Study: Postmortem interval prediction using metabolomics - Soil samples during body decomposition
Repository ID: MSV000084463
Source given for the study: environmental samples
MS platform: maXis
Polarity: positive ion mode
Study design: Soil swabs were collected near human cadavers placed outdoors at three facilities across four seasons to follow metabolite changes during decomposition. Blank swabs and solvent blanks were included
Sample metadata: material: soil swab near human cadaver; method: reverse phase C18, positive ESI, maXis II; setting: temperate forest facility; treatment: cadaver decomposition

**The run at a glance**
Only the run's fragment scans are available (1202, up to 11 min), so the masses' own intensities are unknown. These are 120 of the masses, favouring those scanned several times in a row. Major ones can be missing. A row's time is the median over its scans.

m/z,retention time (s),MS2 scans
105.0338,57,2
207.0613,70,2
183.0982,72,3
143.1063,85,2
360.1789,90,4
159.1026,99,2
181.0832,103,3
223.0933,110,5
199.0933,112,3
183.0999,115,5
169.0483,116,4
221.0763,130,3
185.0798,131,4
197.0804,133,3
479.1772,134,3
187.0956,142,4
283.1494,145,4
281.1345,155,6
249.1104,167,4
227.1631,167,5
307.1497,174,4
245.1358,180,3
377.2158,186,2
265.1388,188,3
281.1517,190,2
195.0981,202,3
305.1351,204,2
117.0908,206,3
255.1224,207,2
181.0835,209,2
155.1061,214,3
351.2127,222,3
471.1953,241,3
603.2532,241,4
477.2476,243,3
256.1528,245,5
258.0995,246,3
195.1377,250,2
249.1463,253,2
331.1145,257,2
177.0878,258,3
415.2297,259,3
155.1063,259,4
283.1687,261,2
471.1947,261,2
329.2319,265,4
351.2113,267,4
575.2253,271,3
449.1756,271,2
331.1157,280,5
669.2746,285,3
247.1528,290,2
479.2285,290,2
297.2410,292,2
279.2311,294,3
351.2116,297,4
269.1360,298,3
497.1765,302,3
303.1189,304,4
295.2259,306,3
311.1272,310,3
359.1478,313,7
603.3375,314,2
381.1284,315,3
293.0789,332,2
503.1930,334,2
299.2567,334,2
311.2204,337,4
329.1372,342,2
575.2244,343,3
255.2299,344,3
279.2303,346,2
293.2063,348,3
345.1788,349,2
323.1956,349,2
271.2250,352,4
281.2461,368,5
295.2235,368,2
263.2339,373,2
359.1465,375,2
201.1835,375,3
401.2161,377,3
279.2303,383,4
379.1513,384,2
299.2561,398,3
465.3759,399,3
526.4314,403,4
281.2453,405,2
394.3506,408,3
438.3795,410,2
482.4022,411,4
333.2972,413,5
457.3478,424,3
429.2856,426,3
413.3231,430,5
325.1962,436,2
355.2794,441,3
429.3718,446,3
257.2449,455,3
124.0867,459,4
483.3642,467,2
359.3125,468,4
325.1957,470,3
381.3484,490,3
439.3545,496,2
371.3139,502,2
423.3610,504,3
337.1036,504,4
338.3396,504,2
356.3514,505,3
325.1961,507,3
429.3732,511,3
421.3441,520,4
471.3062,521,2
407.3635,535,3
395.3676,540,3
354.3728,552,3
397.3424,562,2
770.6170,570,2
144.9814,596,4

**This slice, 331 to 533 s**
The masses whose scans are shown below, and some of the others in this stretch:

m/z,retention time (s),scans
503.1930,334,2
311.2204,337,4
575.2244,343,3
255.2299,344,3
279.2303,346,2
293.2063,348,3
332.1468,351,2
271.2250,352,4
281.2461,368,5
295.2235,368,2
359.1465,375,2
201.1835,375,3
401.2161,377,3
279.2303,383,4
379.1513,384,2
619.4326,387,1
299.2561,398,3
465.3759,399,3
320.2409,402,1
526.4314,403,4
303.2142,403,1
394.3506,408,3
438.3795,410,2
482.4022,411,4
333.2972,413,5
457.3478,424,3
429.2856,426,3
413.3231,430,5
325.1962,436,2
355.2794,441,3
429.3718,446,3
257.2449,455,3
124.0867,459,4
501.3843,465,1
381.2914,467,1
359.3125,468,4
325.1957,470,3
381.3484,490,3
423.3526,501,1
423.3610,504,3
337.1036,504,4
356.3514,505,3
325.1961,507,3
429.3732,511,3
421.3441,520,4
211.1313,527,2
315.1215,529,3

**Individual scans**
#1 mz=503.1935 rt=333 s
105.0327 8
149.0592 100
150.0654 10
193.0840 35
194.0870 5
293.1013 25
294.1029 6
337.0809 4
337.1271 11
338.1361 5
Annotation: Assigned product ions: 337.1271 C17H21O7+, 293.1013 C15H17O6+, 193.0840 C11H13O3+, 149.0592 C9H9O2+. Likely formula C26H30O10 ([M+H]+, ion C26H31O10+).
Candidates for C26H30O10 [M+H]+, with the chance of each: O=C(CCC(=O)OCCOCCOC(=O)c1ccccc1)OCCOCCOC(=O)c1ccccc1 (in silico): 22%; something else: 78%

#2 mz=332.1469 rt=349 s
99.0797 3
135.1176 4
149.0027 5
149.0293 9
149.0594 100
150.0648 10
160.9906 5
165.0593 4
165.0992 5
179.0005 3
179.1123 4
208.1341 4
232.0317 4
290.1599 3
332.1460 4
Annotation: Fragments: 149.0594 C9H9O2+, 135.1176 C10H15+. The ion is C18H22NO5+.

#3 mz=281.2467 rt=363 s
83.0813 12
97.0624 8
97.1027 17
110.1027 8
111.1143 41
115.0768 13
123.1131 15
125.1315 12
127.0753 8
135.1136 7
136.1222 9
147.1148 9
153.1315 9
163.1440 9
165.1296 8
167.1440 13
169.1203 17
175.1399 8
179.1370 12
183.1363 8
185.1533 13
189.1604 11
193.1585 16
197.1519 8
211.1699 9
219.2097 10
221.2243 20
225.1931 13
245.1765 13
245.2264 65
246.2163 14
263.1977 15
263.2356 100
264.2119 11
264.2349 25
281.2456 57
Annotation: Fragments: 263.2356 C18H31O+, 245.2264 C18H29+, 221.2243 C16H29+, 97.1027 C7H13+. The ion is C18H33O2+. Class: Fatty Acyls.

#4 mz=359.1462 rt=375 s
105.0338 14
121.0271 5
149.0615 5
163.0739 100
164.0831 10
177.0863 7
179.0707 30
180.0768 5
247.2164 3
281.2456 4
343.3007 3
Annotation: Assigned ions: 179.0707 C10H11O3+, 163.0739 C10H11O2+, 121.0271 C7H5O2+, 105.0338 C7H5O+. Likely formula C20H22O6 ([M+H]+, ion C20H23O6+).

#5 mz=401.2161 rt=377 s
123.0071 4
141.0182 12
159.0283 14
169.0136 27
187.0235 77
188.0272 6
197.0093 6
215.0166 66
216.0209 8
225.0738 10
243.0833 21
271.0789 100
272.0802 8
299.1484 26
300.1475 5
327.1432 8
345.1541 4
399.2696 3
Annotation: Fragment formulas: 271.0789 C12H15O7+, 215.0166 C8H7O7+, 187.0235 C7H7O6+. Likely formula C20H32O8 ([M+H]+, ion C20H33O8+). Class: Carboxylic acids and derivatives.

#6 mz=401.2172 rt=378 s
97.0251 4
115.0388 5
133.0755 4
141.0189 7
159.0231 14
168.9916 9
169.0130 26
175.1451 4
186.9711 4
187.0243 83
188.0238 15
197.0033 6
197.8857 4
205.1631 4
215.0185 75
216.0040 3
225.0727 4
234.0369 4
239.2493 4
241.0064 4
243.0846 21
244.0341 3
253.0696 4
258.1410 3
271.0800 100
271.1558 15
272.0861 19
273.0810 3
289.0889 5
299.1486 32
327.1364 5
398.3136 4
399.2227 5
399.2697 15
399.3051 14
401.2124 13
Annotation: Assigned ions: 271.0800 C12H15O7+, 215.0185 C8H7O7+, 187.0243 C7H7O6+. Likely formula C20H32O8 ([M+H]+, ion C20H33O8+). Class: Carboxylic acids and derivatives.

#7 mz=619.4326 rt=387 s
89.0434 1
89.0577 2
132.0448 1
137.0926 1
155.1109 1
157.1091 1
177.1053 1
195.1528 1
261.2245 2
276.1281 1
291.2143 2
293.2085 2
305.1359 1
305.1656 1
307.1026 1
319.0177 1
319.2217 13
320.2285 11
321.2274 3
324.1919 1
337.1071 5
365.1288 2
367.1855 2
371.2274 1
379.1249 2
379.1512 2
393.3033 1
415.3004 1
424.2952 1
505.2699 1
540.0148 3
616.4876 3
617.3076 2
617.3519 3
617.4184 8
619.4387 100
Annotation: Ion formula probably C31H64NaO10+. This ion alone may not settle the call.

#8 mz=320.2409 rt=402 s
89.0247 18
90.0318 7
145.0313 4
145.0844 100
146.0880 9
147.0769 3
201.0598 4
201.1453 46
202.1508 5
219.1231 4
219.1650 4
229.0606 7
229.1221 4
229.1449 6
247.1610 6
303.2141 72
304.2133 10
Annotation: The ion is C16H34NO5+. This ion alone may not settle the call.

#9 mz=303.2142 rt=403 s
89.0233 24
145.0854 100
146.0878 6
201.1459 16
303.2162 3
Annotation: Fragment formulas: 145.0854 C7H13O3+, 89.0233 C3H5O3+. [M+H]+ of C16H30O5, probably dibutyl 2-butoxybutanedioate, CCCCOC(=O)CC(OCCCC)C(=O)OCCCC.
Candidates for C16H30O5 [M+H]+, with the chance of each: dibutyl 2-butoxybutanedioate, CCCCOC(=O)CC(OCCCC)C(=O)OCCCC: 72%; bis(2-methylpropyl) 2-(2-methylpropoxy)butanedioate, CC(C)COC(=O)CC(OCC(C)C)C(=O)OCC(C)C: 3%; something else: 25%

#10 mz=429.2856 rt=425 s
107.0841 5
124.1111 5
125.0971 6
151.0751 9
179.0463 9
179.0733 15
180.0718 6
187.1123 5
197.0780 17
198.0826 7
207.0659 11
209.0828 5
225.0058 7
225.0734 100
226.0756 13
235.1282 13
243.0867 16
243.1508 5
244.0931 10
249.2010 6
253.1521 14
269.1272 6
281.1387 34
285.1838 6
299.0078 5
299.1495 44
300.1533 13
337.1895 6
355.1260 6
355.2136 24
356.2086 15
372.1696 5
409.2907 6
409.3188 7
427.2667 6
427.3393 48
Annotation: Assigned ions: 355.2136 C19H31O6+, 299.1495 C15H23O6+, 243.0867 C11H15O6+, 225.0734 C11H13O5+. Likely formula C23H40O7 ([M+H]+, ion C23H41O7+).

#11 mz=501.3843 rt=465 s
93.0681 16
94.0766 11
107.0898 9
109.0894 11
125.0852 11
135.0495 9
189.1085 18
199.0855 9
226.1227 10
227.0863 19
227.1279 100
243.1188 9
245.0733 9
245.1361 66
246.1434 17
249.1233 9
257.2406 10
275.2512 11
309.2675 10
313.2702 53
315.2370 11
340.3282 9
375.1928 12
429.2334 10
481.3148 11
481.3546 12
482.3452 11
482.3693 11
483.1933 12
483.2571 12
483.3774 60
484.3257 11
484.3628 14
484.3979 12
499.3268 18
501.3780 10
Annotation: Neutral losses: NH3 to 484.3628, H2O to 483.3774.

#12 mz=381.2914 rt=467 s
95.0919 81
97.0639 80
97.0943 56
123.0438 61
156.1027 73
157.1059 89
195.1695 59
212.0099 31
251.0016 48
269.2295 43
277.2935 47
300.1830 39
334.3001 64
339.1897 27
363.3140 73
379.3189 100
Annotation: Ion formula probably C21H42NaO4+. This ion alone may not settle the call.

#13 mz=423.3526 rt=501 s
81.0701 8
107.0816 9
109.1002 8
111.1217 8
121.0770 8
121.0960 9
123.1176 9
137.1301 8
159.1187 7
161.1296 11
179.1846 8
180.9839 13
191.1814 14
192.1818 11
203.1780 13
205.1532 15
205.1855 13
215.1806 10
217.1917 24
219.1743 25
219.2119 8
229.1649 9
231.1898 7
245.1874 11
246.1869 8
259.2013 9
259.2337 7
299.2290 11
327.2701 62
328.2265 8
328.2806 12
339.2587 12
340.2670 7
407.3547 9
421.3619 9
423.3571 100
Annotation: Fragments with one fitting formula: 123.1176 C9H15+.

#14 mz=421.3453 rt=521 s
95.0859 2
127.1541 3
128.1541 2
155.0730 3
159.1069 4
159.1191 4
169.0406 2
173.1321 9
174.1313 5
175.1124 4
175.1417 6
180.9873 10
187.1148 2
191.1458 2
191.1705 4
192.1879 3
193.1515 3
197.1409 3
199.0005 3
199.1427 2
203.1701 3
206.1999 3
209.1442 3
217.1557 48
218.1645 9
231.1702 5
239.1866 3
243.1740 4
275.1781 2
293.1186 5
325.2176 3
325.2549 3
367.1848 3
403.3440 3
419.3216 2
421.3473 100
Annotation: Ion formula probably C30H45O+. A better scan would help confirm this.

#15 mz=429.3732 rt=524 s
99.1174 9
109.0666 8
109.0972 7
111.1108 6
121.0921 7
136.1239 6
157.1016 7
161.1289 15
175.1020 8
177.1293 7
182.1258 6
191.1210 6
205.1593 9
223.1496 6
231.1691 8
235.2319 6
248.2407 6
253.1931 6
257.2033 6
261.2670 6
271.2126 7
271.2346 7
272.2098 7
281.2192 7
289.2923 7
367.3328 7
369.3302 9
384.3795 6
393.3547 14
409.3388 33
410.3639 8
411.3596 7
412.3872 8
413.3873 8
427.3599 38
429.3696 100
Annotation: Ion formula probably C29H49O2+. A better scan would help confirm this.

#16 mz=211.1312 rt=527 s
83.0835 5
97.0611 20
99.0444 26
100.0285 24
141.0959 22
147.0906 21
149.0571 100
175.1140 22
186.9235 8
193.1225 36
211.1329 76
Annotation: Ion formula probably C12H19O3+. A better scan would help confirm this.

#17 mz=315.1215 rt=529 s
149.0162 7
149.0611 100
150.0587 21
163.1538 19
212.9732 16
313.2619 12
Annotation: [M+H]+ of C18H18O5, probably Diethylene glycol dibenzoate, O=C(OCCOCCOC(=O)c1ccccc1)c1ccccc1. A better scan would help confirm this.
Candidates for C18H18O5 [M+H]+, with the chance of each: Diethylene glycol dibenzoate, O=C(OCCOCCOC(=O)c1ccccc1)c1ccccc1: 83%; something else: 17%

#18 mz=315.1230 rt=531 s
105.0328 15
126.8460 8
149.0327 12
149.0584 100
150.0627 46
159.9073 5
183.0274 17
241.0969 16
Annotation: Peaks explained: 183.0274 C8H7O5+, 149.0584 C9H9O2+. [M+H]+ of C18H18O5, probably Diethylene glycol dibenzoate, O=C(OCCOCCOC(=O)c1ccccc1)c1ccccc1.
Candidates for C18H18O5 [M+H]+, with the chance of each: Diethylene glycol dibenzoate, O=C(OCCOCCOC(=O)c1ccccc1)c1ccccc1: 85%; something else: 15%

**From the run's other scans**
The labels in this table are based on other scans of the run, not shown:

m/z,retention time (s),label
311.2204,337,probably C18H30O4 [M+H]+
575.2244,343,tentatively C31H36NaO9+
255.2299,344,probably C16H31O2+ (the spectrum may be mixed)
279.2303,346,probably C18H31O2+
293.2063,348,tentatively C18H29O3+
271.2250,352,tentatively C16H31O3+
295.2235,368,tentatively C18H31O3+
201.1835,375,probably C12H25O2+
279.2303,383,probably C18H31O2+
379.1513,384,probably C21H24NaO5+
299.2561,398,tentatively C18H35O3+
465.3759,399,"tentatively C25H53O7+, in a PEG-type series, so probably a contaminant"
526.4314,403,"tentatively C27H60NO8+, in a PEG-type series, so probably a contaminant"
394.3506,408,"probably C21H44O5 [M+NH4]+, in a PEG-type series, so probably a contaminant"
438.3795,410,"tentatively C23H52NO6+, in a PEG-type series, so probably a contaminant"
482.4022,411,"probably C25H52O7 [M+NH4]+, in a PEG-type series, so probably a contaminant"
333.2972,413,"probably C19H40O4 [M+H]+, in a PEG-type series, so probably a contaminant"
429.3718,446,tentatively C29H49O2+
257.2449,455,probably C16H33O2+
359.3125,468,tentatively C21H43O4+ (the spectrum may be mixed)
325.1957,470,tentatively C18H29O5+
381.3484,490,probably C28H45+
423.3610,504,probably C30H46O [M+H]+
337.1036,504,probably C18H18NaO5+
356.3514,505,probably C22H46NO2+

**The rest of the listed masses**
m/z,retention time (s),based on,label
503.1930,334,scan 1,probably C26H30O10 [M+H]+
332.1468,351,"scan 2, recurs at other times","C18H22NO5+ (perhaps background, or a peak's tail)"
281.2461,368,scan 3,C18H33O2+
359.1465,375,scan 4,probably C20H22O6 [M+H]+
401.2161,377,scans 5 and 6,probably C20H32O8 [M+H]+
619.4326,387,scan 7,tentatively C31H64NaO10+
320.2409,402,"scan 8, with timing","probably [M+NH4]+ of the molecule that gives 303.2142 (likely dibutyl 2-butoxybutanedioate), usually a lab contaminant"
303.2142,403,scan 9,"likely dibutyl 2-butoxybutanedioate, C16H30O5 [M+H]+, usually a lab contaminant"
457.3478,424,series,"likely a PEG-type polymer or detergent, one of a series with steps of C2H4O"
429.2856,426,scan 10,probably C23H40O7 [M+H]+
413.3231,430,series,"likely a PEG-type polymer or detergent, one of a series with steps of C2H4O"
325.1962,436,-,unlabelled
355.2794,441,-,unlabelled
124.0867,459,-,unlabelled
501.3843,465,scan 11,unlabelled
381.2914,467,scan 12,tentatively C21H42NaO4+
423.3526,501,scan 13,unlabelled
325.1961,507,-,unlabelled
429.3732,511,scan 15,tentatively C29H49O2+
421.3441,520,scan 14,tentatively C30H45O+
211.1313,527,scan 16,tentatively C12H19O3+
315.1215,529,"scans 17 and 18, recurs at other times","likely Diethylene glycol dibenzoate, C18H18O5 [M+H]+, usually a lab contaminant (perhaps background, or a peak's tail)"

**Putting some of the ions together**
- At 403 s, 2 masses probably come from one molecule, likely dibutyl 2-butoxybutanedioate (C16H30O5), usually a lab contaminant: 303.2142 [M+H]+ and 320.2409 [M+NH4]+.